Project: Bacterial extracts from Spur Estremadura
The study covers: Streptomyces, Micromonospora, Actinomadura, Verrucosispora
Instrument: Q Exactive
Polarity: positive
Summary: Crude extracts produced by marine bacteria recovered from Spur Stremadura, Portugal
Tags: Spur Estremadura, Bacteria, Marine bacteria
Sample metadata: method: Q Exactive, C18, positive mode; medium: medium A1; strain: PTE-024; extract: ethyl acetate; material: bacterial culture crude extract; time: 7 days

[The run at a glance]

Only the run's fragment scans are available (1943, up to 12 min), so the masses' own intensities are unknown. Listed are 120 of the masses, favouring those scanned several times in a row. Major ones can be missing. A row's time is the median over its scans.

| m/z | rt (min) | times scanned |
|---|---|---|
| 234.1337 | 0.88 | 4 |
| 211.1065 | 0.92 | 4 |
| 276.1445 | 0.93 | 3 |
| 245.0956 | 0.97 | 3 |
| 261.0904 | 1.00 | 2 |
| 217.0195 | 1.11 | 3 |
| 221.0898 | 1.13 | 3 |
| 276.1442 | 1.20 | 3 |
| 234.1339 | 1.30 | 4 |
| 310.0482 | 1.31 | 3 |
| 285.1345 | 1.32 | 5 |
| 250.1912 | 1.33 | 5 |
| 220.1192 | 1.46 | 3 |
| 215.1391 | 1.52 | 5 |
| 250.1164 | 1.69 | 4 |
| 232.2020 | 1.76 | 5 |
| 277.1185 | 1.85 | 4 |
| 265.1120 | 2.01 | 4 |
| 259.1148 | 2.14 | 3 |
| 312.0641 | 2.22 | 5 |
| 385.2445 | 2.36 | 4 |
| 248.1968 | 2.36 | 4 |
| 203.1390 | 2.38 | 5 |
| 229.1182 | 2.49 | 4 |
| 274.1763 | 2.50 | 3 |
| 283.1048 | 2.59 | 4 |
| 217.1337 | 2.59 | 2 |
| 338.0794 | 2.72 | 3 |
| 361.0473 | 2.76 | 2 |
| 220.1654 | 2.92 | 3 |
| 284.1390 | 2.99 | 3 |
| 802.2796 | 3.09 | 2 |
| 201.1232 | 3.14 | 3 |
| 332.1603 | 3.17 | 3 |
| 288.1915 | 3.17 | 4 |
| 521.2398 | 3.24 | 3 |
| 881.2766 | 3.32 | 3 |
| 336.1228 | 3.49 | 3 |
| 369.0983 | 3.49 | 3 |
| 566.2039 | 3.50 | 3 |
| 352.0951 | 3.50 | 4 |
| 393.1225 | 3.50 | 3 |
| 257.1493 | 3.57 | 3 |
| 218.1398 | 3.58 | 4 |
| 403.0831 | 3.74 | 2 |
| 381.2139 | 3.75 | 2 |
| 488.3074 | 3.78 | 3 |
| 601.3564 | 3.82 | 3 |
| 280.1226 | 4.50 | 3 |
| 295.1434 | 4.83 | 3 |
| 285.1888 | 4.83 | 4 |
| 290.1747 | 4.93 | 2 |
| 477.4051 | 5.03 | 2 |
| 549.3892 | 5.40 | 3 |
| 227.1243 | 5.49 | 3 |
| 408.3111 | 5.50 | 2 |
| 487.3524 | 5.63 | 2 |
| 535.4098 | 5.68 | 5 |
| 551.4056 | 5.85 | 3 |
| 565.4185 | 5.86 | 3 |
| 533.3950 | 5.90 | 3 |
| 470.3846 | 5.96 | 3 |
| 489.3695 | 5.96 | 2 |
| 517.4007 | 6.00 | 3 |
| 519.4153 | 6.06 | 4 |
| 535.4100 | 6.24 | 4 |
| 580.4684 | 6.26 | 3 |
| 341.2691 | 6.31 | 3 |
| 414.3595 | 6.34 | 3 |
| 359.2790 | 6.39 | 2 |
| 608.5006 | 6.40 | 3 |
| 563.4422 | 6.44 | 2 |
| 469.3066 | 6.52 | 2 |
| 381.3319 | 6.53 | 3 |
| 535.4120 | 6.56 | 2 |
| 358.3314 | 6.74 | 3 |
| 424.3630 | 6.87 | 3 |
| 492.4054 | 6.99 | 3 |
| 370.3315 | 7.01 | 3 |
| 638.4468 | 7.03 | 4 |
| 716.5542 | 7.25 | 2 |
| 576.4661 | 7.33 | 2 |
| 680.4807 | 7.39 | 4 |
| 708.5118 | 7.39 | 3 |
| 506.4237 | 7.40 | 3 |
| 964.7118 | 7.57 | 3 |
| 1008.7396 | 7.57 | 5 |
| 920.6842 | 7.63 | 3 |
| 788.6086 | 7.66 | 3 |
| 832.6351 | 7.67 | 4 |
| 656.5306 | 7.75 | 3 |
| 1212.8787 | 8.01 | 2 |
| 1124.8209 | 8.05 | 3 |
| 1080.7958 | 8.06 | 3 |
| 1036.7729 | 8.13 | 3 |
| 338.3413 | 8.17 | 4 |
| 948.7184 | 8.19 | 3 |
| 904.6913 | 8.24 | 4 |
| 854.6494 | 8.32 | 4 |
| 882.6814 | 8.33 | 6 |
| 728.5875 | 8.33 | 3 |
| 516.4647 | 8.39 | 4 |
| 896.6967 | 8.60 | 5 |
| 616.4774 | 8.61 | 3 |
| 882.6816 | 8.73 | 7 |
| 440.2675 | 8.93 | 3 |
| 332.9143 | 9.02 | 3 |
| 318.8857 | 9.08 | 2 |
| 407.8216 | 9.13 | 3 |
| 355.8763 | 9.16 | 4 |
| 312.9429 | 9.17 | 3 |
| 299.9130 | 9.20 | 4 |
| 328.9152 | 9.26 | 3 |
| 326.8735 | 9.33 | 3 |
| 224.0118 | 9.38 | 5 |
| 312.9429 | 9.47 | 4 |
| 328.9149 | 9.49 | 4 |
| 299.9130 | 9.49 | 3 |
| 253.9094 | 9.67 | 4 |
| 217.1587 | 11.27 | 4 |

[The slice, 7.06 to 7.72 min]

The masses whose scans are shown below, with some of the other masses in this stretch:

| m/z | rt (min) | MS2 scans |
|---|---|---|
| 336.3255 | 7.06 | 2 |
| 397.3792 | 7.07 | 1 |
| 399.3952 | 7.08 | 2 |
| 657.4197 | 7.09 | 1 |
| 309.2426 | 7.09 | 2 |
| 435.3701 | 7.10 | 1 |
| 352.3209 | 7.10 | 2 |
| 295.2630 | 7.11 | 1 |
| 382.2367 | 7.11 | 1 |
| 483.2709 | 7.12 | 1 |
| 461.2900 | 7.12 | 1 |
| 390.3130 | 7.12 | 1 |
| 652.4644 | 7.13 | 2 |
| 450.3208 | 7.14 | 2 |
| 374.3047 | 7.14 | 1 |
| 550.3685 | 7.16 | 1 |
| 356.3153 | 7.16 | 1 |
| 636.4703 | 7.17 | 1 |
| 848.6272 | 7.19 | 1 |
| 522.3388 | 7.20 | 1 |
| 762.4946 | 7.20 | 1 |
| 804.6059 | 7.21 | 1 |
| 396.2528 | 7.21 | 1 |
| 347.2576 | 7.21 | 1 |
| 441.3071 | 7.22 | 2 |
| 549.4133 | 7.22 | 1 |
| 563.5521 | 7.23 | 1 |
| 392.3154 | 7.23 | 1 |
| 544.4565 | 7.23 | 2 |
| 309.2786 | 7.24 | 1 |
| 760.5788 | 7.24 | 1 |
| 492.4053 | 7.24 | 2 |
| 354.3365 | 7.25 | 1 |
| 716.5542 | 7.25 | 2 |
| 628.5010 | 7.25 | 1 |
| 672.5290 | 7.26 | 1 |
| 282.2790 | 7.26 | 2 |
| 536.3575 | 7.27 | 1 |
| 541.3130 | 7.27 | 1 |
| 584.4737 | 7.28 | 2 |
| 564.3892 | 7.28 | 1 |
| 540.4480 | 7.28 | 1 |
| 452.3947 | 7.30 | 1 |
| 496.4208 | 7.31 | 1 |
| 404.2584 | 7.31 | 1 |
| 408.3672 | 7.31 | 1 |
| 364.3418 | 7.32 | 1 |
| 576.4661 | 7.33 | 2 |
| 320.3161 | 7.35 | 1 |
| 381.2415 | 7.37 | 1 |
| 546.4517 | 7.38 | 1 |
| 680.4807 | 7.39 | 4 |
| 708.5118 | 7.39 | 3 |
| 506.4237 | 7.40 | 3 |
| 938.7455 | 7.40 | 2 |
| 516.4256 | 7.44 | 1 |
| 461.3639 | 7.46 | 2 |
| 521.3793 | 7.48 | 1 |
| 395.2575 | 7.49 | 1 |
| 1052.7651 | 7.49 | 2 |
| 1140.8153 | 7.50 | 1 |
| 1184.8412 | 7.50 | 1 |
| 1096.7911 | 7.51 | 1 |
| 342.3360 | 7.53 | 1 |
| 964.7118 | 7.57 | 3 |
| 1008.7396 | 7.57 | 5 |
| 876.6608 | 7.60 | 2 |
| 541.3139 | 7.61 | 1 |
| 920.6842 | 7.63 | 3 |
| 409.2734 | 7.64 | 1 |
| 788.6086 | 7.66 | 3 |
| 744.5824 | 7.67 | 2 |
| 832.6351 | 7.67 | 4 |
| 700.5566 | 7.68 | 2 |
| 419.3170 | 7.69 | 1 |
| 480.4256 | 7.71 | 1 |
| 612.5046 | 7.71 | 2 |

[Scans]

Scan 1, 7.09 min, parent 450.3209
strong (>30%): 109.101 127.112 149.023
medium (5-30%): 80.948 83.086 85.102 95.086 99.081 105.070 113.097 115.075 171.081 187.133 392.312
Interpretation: Composition C26H44NO5+; not identified further.
Fragment ions: 83.086 = C6H11+ | 85.102 = C6H13+ | 95.086 = C7H11+ | 99.081 = C6H11O+ | 105.070 = C8H9+ | 109.101 = C8H13+ | 113.097 = C7H13O+ | 115.075 = C6H11O2+ | 127.112 = C8H15O+ | 149.023 = C8H5O3+ | 171.081 = C12H11O+ | 187.133 = C10H19O3+

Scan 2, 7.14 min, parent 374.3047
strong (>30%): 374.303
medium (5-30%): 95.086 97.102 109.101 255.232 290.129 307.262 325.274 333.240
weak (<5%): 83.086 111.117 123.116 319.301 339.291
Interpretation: Composition C22H41NNaO2+; not identified further. Another ion of the same compound would help confirm this.
Fragment ions: 83.086 = C6H11+ | 95.086 = C7H11+ | 97.102 = C7H13+ | 109.101 = C8H13+ | 111.117 = C8H15+ | 123.116 = C9H15+ | 255.232 = C16H31O2+ (C6H10NNa lost) | 319.301 = C22H39O+ (H2NNaO lost) | 374.303 = C22H41NNaO2+ (precursor)

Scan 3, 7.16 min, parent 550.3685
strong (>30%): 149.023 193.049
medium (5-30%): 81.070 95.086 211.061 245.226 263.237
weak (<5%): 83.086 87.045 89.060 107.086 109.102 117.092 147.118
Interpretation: Formula candidates: C28H57NO5PS+, score 0.10. Low-mass fragments fit 95.086 C7H11+, 81.070 C6H9+.

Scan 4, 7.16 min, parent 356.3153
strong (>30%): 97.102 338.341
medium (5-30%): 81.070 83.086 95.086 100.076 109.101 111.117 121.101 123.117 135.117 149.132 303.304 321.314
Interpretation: Composition C21H42NO3+; not identified further.
Fragment ions: 81.070 = C6H9+ | 83.086 = C6H11+ | 95.086 = C7H11+ | 97.102 = C7H13+ | 100.076 = C5H10NO+ | 109.101 = C8H13+ | 111.117 = C8H15+ | 121.101 = C9H13+ | 123.117 = C9H15+ | 135.117 = C10H15+ | 149.132 = C11H17+

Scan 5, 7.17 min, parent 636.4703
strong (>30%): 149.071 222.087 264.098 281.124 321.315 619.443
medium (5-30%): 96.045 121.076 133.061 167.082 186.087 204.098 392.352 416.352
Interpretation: Formula candidates: C34H62N5O6+, score 0.13. Losses from the precursor: NH3 to 619.443. Low-mass fragments fit 121.076 C7H9N2+, 96.045 C5H6NO+.

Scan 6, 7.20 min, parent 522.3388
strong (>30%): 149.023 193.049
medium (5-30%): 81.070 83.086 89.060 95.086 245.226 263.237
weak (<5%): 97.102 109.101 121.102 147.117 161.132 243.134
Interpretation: Low-mass fragments fit 95.086 C7H11+, 89.060 C4H9O2+, 83.086 C6H11+, 81.070 C6H9+.

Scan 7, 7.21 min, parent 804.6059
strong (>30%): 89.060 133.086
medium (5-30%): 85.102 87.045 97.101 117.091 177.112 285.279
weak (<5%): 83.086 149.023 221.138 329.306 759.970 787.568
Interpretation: Ion C40H86NO14+, likely [M+NH4]+ of C40H82O14; structure open. Likely class: Organooxygen compounds.
Fragment ions: 85.102 = C6H13+ | 87.045 = C4H7O2+ | 89.060 = C4H9O2+ | 97.101 = C7H13+ | 117.091 = C6H13O2+ | 133.086 = C6H13O3+ | 177.112 = C8H17O4+ | 285.279 = C18H37O2+
Chance of each structure for C40H82O14 [M+NH4]+: CCCCCCCCCCCCCCOCCOCCOCCOCCOCCOCCOCCOCCOCCOCCOCCOCCOCCO 49% | other 51%

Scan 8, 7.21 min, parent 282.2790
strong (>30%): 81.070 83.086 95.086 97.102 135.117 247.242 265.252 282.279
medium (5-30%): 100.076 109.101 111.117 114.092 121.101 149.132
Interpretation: Composition C18H36NO+; not identified further. Likely class: Fatty Acyls.
Fragment ions: 81.070 = C6H9+ | 83.086 = C6H11+ (C12H25NO lost) | 95.086 = C7H11+ (C11H25NO lost) | 97.102 = C7H13+ (C11H23NO lost) | 100.076 = C5H10NO+ (C13H26 lost) | 109.101 = C8H13+ (C10H23NO lost) | 111.117 = C8H15+ (C10H21NO lost) | 114.092 = C6H12NO+ (C12H24 lost) | 121.101 = C9H13+ | 135.117 = C10H15+ | 149.132 = C11H17+ | 247.242 = C18H31+ (H2O + NH3 lost) | 265.252 = C18H33O+ (NH3 lost) | 282.279 = C18H36NO+ (precursor)

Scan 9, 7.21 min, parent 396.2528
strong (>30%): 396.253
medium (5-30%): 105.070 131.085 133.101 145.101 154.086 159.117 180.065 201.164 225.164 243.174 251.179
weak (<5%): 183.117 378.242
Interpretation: Composition C25H34NO3+; not identified further.
Fragment ions: 105.070 = C8H9+ | 131.085 = C10H11+ | 133.101 = C10H13+ | 145.101 = C11H13+ | 154.086 = C8H12NO2+ | 159.117 = C12H15+ | 180.065 = C9H10NO3+ | 183.117 = C14H15+ | 201.164 = C15H21+ (C10H13NO3 lost) | 225.164 = C17H21+ (C8H13NO3 lost) | 243.174 = C17H23O+ (C8H11NO2 lost) | 251.179 = C19H23+ (C6H11NO3 lost) | 378.242 = C25H32NO2+ (H2O lost) | 396.253 = C25H34NO3+ (precursor)

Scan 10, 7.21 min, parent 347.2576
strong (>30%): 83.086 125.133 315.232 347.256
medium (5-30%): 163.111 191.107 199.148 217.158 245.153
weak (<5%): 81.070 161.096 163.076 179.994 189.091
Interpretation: Ion C22H35O3+, likely [M+H]+ of C22H34O3; structure open.
Fragment ions: 83.086 = C6H11+ | 125.133 = C9H17+ | 163.111 = C11H15O+ (C11H20O2 lost) | 191.107 = C12H15O2+ (C10H20O lost) | 199.148 = C15H19+ (C7H16O3 lost) | 217.158 = C15H21O+ (C7H14O2 lost) | 245.153 = C16H21O2+ (C6H14O lost) | 315.232 = C21H31O2+ (CH4O lost) | 347.256 = C22H35O3+ (precursor)
Chance of each structure for C22H34O3 [M+H]+: Volemolide, COC12CCC3(C)C(CCC3C(C)C=CC(C)C(C)C)C1=CC(=O)O2 10% | other 90%

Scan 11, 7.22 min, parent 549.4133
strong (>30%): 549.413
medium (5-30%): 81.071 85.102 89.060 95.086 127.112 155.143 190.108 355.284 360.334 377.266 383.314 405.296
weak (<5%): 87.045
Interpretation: Ion C31H58NaO6+, likely [M+Na]+ of C31H58O6; structure open. Likely class: Glycerolipids.
Fragment ions: 81.071 = C6H9+ | 85.102 = C6H13+ | 87.045 = C4H7O2+ | 95.086 = C7H11+ | 127.112 = C8H15O+ | 155.143 = C10H19O+ | 377.266 = C21H38NaO4+ (C10H20O2 lost) | 405.296 = C23H42NaO4+ (C8H16O2 lost) | 549.413 = C31H58NaO6+ (precursor)

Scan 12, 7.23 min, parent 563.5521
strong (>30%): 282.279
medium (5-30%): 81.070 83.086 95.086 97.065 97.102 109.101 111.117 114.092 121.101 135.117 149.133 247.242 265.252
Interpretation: Composition C36H71N2O2+; not identified further. Likely class: Fatty Acyls.
Fragment ions: 81.070 = C6H9+ | 83.086 = C6H11+ | 95.086 = C7H11+ | 97.065 = C6H9O+ | 97.102 = C7H13+ | 109.101 = C8H13+ | 111.117 = C8H15+ | 114.092 = C6H12NO+ | 121.101 = C9H13+ | 135.117 = C10H15+ | 149.133 = C11H17+ | 247.242 = C18H31+ | 265.252 = C18H33O+ | 282.279 = C18H36NO+

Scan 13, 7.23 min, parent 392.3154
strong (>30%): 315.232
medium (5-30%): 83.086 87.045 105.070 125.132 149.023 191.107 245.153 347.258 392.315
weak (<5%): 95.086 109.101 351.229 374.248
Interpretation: Composition C24H42NO3+; not identified further.
Fragment ions: 83.086 = C6H11+ | 87.045 = C4H7O2+ | 105.070 = C8H9+ | 125.132 = C9H17+ | 149.023 = C8H5O3+ | 191.107 = C12H15O2+ | 315.232 = C21H31O2+ | 347.258 = C22H35O3+ (C2H7N lost) | 392.315 = C24H42NO3+ (precursor)

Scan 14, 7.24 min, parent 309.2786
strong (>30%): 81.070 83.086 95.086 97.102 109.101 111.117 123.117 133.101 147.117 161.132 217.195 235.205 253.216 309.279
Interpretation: Composition C20H37O2+; not identified further.
Fragment ions: 81.070 = C6H9+ | 83.086 = C6H11+ | 95.086 = C7H11+ | 97.102 = C7H13+ | 109.101 = C8H13+ | 111.117 = C8H15+ (C12H22O2 lost) | 123.117 = C9H15+ (C11H22O2 lost) | 133.101 = C10H13+ | 147.117 = C11H15+ | 161.132 = C12H17+ | 235.205 = C16H27O+ (C4H10O lost) | 253.216 = C16H29O2+ (C4H8 lost) | 309.279 = C20H37O2+ (precursor)

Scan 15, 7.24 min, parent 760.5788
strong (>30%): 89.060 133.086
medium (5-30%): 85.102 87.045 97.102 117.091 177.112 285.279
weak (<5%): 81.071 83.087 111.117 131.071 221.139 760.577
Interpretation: Ion C38H82NO13+, likely [M+NH4]+ of C38H78O13; structure open. Likely class: Organooxygen compounds.
Fragment ions: 85.102 = C6H13+ | 87.045 = C4H7O2+ | 89.060 = C4H9O2+ | 97.102 = C7H13+ | 117.091 = C6H13O2+ | 133.086 = C6H13O3+ | 177.112 = C8H17O4+ | 285.279 = C18H37O2+ | 760.577 = C38H82NO13+ (precursor)

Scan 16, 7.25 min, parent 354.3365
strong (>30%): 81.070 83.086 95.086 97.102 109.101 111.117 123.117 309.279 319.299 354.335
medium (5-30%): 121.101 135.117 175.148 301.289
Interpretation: Composition C22H44NO2+; not identified further.
Fragment ions: 81.070 = C6H9+ | 83.086 = C6H11+ | 95.086 = C7H11+ | 97.102 = C7H13+ | 109.101 = C8H13+ | 111.117 = C8H15+ | 121.101 = C9H13+ | 123.117 = C9H15+ | 135.117 = C10H15+ | 175.148 = C13H19+ | 301.289 = C22H37+ (2 H2O + NH3 lost) | 309.279 = C20H37O2+ (C2H7N lost) | 319.299 = C22H39O+ (H2O + NH3 lost) | 354.335 = C22H44NO2+ (precursor)

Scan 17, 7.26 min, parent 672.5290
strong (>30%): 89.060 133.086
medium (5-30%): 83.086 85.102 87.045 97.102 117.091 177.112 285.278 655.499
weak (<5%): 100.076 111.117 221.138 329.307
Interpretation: Ion C34H74NO11+, likely [M+NH4]+ of C34H70O11; structure open. Likely class: Organooxygen compounds.
Fragment ions: 83.086 = C6H11+ | 85.102 = C6H13+ | 87.045 = C4H7O2+ | 89.060 = C4H9O2+ | 97.102 = C7H13+ | 111.117 = C8H15+ | 117.091 = C6H13O2+ | 133.086 = C6H13O3+ | 177.112 = C8H17O4+ | 285.278 = C18H37O2+ | 655.499 = C34H71O11+ (NH3 lost)
Chance of each structure for C34H70O11 [M+NH4]+: CCCCCCCCCCCCCCOCCOCCOCCOCCOCCOCCOCCOCCOCCOCCO 50% | other 50%

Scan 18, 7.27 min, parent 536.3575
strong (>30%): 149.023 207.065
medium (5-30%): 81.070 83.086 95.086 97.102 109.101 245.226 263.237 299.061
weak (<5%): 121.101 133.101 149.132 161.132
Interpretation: Ion C30H50NO7+, likely [M+NH4]+ of C30H46O7; structure open.
Fragment ions: 81.070 = C6H9+ | 83.086 = C6H11+ | 95.086 = C7H11+ | 97.102 = C7H13+ | 109.101 = C8H13+ | 149.023 = C8H5O3+ | 149.132 = C11H17+ | 207.065 = C11H11O4+ | 245.226 = C18H29+ | 263.237 = C18H31O+

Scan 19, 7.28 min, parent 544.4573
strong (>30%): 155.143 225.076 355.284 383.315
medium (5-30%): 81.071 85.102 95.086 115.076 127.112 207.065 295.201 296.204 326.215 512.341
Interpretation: Elutes with scan 11, and the two masses fit one molecule, C31H58O6, as [M+Na]+ there and [M+NH4]+ here. The ion is then C31H62NO6+.
Fragment ions: 81.071 = C6H9+ | 85.102 = C6H13+ | 95.086 = C7H11+ | 115.076 = C6H11O2+ | 127.112 = C8H15O+ | 155.143 = C10H19O+ | 355.284 = C21H39O4+ (C10H23NO2 lost) | 383.315 = C23H43O4+ (C8H19NO2 lost)

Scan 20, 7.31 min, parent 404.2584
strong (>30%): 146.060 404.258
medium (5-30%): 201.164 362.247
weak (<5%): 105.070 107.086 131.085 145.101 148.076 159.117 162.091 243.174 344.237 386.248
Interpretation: Tentative composition C27H34NO2+.
Fragment ions: 105.070 = C8H9+ | 131.085 = C10H11+ | 145.101 = C11H13+ | 146.060 = C9H8NO+ | 148.076 = C9H10NO+ | 159.117 = C12H15+ | 162.091 = C10H12NO+ | 201.164 = C15H21+ | 243.174 = C17H23O+ (C10H11NO lost) | 344.237 = C25H30N+ (C2H4O2 lost) | 362.247 = C25H32NO+ (C2H2O lost) | 386.248 = C27H32NO+ (H2O lost) | 404.258 = C27H34NO2+ (precursor)

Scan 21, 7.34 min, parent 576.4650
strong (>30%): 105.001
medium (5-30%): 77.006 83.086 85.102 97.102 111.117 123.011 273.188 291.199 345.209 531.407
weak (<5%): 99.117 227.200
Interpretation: Ion C32H66NO5S+, likely [M+NH4]+ of C32H62O5S; structure open. Likely class: Carboxylic acids and derivatives.
Fragment ions: 77.006 = C2H5OS+ | 83.086 = C6H11+ | 85.102 = C6H13+ | 97.102 = C7H13+ | 105.001 = C3H5O2S+ | 111.117 = C8H15+ | 123.011 = C3H7O3S+ | 273.188 = C15H29O2S+ | 291.199 = C15H31O3S+ | 531.407 = C30H59O5S+ (C2H7N lost)

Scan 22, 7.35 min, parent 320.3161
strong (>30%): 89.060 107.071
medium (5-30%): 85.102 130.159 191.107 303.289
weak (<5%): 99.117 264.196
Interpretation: Ion C18H42NO3+, likely [M+NH4]+ of C18H38O3; structure open.
Fragment ions: 85.102 = C6H13+ | 107.071 = C4H11O3+ | 303.289 = C18H39O3+ (NH3 lost)
Chance of each structure for C18H38O3 [M+NH4]+: 2-(2-tetradecoxyethoxy)ethanol, CCCCCCCCCCCCCCOCCOCCO 25% | CC(C)CCCCCCCCCCCOCCOCCO (in silico) 4% | other 71%

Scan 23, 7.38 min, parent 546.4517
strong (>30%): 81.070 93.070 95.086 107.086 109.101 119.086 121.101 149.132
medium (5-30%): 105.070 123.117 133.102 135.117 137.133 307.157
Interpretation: Formula candidates: C34H60NO4+, score 0.89. Under C34H60NO4+: assigned product ions: 149.132 C11H17+, 137.133 C10H17+, 135.117 C10H15+, 133.102 C10H13+, 123.117 C9H15+, 121.101 C9H13+, 119.086 C9H11+, 109.101 C8H13+, 107.086 C8H11+, 105.070 C8H9+, 95.086 C7H11+, 93.070 C7H9+, 81.070 C6H9+.

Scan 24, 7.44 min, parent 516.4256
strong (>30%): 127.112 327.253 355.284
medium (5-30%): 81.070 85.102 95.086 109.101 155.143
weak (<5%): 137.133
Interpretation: Ion C29H58NO6+, likely [M+NH4]+ of C29H54O6; structure open. Likely class: Glycerolipids.
Fragment ions: 81.070 = C6H9+ | 85.102 = C6H13+ | 95.086 = C7H11+ | 109.101 = C8H13+ | 127.112 = C8H15O+ | 155.143 = C10H19O+ | 327.253 = C19H35O4+ (C10H23NO2 lost) | 355.284 = C21H39O4+ (C8H19NO2 lost)

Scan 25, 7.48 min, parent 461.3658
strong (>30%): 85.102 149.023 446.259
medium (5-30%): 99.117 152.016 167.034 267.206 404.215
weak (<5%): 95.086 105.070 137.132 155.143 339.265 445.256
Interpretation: Ion C29H49O4+, likely [M+H]+ of C29H48O4; structure open.
Fragment ions: 85.102 = C6H13+ | 99.117 = C7H15+ | 149.023 = C8H5O3+ | 167.034 = C8H7O4+

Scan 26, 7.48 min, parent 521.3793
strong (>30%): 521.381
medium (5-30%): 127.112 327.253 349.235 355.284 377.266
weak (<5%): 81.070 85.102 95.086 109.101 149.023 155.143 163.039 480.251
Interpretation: Elutes with scan 24, and together they fit one molecule, C29H54O6, as [M+NH4]+ there and [M+Na]+ here. That would make the ion C29H54NaO6+.
Fragment ions: 81.070 = C6H9+ | 85.102 = C6H13+ | 95.086 = C7H11+ | 109.101 = C8H13+ | 127.112 = C8H15O+ | 149.023 = C8H5O3+ | 155.143 = C10H19O+ | 163.039 = C9H7O3+ | 327.253 = C19H35O4+ (C10H19NaO2 lost) | 349.235 = C19H34NaO4+ (C10H20O2 lost) | 377.266 = C21H38NaO4+ (C8H16O2 lost) | 521.381 = C29H54NaO6+ (precursor)

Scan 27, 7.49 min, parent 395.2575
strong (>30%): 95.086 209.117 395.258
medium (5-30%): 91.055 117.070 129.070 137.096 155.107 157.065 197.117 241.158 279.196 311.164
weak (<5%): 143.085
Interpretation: Tentative composition C26H35O3+.
Fragment ions: 91.055 = C7H7+ | 95.086 = C7H11+ | 117.070 = C9H9+ | 129.070 = C10H9+ | 137.096 = C9H13O+ | 143.085 = C11H11+ | 155.107 = C9H15O2+ | 157.065 = C11H9O+ | 197.117 = C11H17O3+ (C15H18 lost) | 209.117 = C12H17O3+ (C14H18 lost) | 241.158 = C17H21O+ (C9H14O2 lost) | 279.196 = C17H27O3+ (C9H8 lost) | 311.164 = C20H23O3+ (C6H12 lost) | 395.258 = C26H35O3+ (precursor)

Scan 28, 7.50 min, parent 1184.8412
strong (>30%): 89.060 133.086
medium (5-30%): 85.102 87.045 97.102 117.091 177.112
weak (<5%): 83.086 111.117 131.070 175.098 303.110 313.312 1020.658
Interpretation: Ion C58H122NO22+, likely [M+NH4]+ of C58H118O22; structure open.
Fragment ions: 83.086 = C6H11+ | 85.102 = C6H13+ | 87.045 = C4H7O2+ | 89.060 = C4H9O2+ | 97.102 = C7H13+ | 117.091 = C6H13O2+ | 131.070 = C6H11O3+ | 133.086 = C6H13O3+ | 177.112 = C8H17O4+
Chance of each structure for C58H118O22 [M+NH4]+: CCCCCCCCCCCCCCCCOCCOCCOCCOCCOCCOCCOCCOCCOCCOCCOCCOCCOCCOCCOCCOCCOCCOCCOCCOCCOCCO 21% | other 79%

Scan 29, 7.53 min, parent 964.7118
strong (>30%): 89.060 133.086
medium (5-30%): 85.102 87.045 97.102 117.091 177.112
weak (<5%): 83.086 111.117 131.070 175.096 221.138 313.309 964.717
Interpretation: Ion C48H102NO17+, likely [M+NH4]+ of C48H98O17; structure open.
Fragment ions: 83.086 = C6H11+ | 85.102 = C6H13+ | 87.045 = C4H7O2+ | 89.060 = C4H9O2+ | 97.102 = C7H13+ | 117.091 = C6H13O2+ | 131.070 = C6H11O3+ | 133.086 = C6H13O3+ | 177.112 = C8H17O4+ | 964.717 = C48H102NO17+ (precursor)

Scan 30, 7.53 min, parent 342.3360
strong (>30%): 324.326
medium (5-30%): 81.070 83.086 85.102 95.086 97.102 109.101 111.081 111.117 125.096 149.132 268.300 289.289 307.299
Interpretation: Composition C21H44NO2+; not identified further.
Fragment ions: 81.070 = C6H9+ | 83.086 = C6H11+ | 85.102 = C6H13+ | 95.086 = C7H11+ | 97.102 = C7H13+ | 109.101 = C8H13+ | 111.081 = C7H11O+ | 111.117 = C8H15+ | 125.096 = C8H13O+ | 149.132 = C11H17+ | 268.300 = C18H38N+ (C3H6O2 lost) | 289.289 = C21H37+ (2 H2O + NH3 lost) | 307.299 = C21H39O+ (H2O + NH3 lost) | 324.326 = C21H42NO+ (H2O lost)

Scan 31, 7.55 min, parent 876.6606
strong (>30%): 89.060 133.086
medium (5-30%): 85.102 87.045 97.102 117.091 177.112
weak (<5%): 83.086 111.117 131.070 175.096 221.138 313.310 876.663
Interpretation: Ion C44H94NO15+, likely [M+NH4]+ of C44H90O15; structure open. Likely class: Organooxygen compounds.
Fragment ions: 83.086 = C6H11+ | 85.102 = C6H13+ | 87.045 = C4H7O2+ | 89.060 = C4H9O2+ | 97.102 = C7H13+ | 117.091 = C6H13O2+ | 131.070 = C6H11O3+ | 133.086 = C6H13O3+ | 177.112 = C8H17O4+ | 313.310 = C20H41O2+ | 876.663 = C44H94NO15+ (precursor)
Chance of each structure for C44H90O15 [M+NH4]+: CCCCCCCCCCCCCCCCOCCOCCOCCOCCOCCOCCOCCOCCOCCOCCOCCOCCOCCOCCO 43% | other 57%

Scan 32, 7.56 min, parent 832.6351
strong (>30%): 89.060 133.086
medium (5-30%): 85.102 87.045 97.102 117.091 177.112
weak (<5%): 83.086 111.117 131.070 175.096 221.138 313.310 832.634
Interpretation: Ion C42H90NO14+, likely [M+NH4]+ of C42H86O14; structure open. Likely class: Organooxygen compounds.
Fragment ions: 83.086 = C6H11+ | 85.102 = C6H13+ | 87.045 = C4H7O2+ | 89.060 = C4H9O2+ | 97.102 = C7H13+ | 111.117 = C8H15+ | 117.091 = C6H13O2+ | 133.086 = C6H13O3+ | 177.112 = C8H17O4+ | 313.310 = C20H41O2+ | 832.634 = C42H90NO14+ (precursor)

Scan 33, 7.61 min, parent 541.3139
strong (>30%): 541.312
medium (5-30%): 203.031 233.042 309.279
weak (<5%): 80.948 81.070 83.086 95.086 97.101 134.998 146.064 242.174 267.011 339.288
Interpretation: Low-mass fragments fit 97.101 C7H13+, 95.086 C7H11+, 83.086 C6H11+, 81.070 C6H9+.

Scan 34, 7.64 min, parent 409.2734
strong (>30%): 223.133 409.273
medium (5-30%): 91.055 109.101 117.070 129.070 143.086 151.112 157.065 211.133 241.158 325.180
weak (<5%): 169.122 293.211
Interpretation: Composition C27H37O3+; not identified further.
Fragment ions: 91.055 = C7H7+ | 109.101 = C8H13+ | 117.070 = C9H9+ | 129.070 = C10H9+ | 143.086 = C11H11+ | 151.112 = C10H15O+ | 157.065 = C11H9O+ | 169.122 = C10H17O2+ | 211.133 = C12H19O3+ (C15H18 lost) | 223.133 = C13H19O3+ (C14H18 lost) | 241.158 = C17H21O+ (C10H16O2 lost) | 293.211 = C18H29O3+ (C9H8 lost) | 325.180 = C21H25O3+ (C6H12 lost) | 409.273 = C27H37O3+ (precursor)

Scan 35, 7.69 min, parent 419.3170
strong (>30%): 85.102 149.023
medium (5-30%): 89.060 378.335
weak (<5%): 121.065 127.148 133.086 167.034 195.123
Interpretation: Ion C26H43O4+, likely [M+H]+ of C26H42O4; structure open. Likely class: Benzene and substituted derivatives.
Fragment ions: 85.102 = C6H13+ | 149.023 = C8H5O3+

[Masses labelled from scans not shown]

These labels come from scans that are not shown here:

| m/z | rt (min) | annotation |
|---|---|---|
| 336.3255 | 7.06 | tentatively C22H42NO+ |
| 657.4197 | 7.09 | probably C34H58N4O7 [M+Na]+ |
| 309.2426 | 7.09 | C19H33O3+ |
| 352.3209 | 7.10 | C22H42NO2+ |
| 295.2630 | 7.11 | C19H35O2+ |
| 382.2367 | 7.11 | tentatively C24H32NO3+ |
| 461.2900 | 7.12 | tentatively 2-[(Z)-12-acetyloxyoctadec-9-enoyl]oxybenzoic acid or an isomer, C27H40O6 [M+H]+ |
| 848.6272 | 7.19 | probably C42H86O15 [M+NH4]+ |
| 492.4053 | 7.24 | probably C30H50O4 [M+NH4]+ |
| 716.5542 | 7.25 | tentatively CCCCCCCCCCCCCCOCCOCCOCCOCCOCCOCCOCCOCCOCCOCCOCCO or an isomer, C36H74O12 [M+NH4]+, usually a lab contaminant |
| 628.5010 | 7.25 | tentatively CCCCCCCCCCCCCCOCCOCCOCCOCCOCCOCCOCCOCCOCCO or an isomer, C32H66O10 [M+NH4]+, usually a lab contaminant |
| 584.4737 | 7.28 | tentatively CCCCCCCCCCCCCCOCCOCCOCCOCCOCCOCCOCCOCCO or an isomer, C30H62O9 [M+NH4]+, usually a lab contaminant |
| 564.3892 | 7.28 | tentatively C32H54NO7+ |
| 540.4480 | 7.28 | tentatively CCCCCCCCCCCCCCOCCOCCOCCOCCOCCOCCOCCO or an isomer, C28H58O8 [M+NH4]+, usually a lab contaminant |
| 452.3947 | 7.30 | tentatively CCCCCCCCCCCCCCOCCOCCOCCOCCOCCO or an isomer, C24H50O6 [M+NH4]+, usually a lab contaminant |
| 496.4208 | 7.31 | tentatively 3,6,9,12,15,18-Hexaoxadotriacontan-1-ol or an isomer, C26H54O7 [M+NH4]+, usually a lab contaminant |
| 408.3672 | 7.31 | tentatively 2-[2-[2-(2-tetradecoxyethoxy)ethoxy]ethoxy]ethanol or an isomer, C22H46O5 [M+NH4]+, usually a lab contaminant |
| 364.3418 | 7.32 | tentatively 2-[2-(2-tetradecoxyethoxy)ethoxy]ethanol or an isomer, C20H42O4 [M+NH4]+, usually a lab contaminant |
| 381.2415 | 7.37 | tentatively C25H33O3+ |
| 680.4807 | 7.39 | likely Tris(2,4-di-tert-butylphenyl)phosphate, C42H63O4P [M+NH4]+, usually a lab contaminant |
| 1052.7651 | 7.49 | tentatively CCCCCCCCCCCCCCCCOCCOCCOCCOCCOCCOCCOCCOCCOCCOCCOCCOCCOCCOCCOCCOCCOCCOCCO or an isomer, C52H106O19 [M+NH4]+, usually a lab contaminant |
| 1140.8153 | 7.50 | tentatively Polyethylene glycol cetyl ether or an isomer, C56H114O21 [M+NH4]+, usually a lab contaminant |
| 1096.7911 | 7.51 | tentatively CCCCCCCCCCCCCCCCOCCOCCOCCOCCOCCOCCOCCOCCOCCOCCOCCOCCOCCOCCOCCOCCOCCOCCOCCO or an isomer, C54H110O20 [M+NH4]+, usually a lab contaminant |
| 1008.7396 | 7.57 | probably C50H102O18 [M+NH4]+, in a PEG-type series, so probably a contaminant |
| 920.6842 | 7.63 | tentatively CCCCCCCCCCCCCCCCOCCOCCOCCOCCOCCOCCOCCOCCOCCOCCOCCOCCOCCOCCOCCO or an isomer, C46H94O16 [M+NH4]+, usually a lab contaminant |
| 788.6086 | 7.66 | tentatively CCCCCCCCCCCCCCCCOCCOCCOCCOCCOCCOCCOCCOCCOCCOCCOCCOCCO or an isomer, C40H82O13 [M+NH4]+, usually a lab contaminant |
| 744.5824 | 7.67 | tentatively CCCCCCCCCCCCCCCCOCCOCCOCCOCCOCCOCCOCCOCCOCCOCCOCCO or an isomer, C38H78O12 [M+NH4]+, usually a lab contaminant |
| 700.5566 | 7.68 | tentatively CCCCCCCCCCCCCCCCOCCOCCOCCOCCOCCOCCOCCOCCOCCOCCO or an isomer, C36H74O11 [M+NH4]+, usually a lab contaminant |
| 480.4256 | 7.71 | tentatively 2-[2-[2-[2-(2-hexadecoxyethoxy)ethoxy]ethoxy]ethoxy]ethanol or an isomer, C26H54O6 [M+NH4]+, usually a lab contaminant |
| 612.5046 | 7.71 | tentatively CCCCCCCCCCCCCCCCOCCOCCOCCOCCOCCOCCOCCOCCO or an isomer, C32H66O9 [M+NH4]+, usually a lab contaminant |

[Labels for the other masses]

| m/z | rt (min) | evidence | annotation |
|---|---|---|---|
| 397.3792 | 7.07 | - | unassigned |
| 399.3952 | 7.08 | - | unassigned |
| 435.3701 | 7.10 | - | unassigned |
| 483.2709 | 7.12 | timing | probably [M+Na]+ of the molecule that gives 461.2900 (C27H40O6) |
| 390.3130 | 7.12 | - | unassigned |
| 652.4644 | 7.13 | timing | probably [M+NH4]+ of the molecule that gives 657.4197 (C34H58N4O7) |
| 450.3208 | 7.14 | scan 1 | C26H44NO5+ |
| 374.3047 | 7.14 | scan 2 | probably C22H41NNaO2+ |
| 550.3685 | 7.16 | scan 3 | unassigned |
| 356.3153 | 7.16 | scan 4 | C21H42NO3+ |
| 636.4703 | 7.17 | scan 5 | unassigned |
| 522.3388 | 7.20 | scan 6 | unassigned |
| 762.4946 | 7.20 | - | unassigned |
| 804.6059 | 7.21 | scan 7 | probably C40H82O14 [M+NH4]+, in a PEG-type series, so probably a contaminant |
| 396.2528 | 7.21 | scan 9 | C25H34NO3+ |
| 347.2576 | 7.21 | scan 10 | probably C22H34O3 [M+H]+ |
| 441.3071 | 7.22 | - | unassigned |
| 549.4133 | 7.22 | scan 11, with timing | probably [M+Na]+ of the molecule that gives 544.4565 (C31H58O6) |
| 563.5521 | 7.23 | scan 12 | C36H71N2O2+ |
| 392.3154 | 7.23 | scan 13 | C24H42NO3+ |
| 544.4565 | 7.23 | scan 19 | probably C31H58O6 [M+NH4]+ |
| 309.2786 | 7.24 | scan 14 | C20H37O2+ |
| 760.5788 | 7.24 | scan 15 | probably C38H78O13 [M+NH4]+, in a PEG-type series, so probably a contaminant |
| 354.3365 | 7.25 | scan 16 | C22H44NO2+ |
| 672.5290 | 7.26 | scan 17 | probably C34H70O11 [M+NH4]+, in a PEG-type series, so probably a contaminant |
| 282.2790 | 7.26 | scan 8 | C18H36NO+ |
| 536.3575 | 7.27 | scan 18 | probably C30H46O7 [M+NH4]+ |
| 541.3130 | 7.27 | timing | probably [M+Na]+ of the molecule that gives 536.3575 (C30H46O7) |
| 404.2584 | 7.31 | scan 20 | tentatively C27H34NO2+ |
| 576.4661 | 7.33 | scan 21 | probably C32H62O5S [M+NH4]+ |
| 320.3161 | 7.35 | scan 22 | probably C18H38O3 [M+NH4]+, in a PEG-type series, so probably a contaminant |
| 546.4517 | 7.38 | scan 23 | unassigned |
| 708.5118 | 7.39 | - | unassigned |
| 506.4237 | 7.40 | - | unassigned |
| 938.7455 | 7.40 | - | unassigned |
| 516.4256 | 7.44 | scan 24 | probably C29H54O6 [M+NH4]+ |
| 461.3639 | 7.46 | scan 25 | probably C29H48O4 [M+H]+ |
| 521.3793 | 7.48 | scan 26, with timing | probably [M+Na]+ of the molecule that gives 516.4256 (C29H54O6) |
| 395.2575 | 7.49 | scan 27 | tentatively C26H35O3+ |
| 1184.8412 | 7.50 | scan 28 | probably C58H118O22 [M+NH4]+, in a PEG-type series, so probably a contaminant |
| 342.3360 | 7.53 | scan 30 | C21H44NO2+ |
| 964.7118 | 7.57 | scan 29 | probably C48H98O17 [M+NH4]+, in a PEG-type series, so probably a contaminant |
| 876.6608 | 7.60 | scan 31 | probably C44H90O15 [M+NH4]+, in a PEG-type series, so probably a contaminant |
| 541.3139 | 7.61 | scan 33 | unassigned |
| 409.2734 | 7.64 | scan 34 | C27H37O3+ |
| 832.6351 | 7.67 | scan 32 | probably C42H86O14 [M+NH4]+, in a PEG-type series, so probably a contaminant |
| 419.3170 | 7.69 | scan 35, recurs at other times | probably C26H42O4 [M+H]+ (perhaps background, or a peak's tail) |

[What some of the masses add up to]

- At 7.09 min, 2 masses probably come from one molecule, C34H58N4O7: 657.4197 [M+Na]+ and 652.4644 [M+NH4]+.
- At 7.12 min, 2 masses probably come from one molecule, tentatively 2-[(Z)-12-acetyloxyoctadec-9-enoyl]oxybenzoic acid or an isomer (C27H40O6): 461.2900 [M+H]+ and 483.2709 [M+Na]+.
- At 7.23 min, 2 masses probably come from one molecule, C31H58O6: 544.4565 [M+NH4]+ and 549.4133 [M+Na]+.
- At 7.27 min, 2 masses probably come from one molecule, C30H46O7: 536.3575 [M+NH4]+ and 541.3130 [M+Na]+.
- At 7.44 min, 2 masses probably come from one molecule, C29H54O6: 516.4256 [M+NH4]+ and 521.3793 [M+Na]+.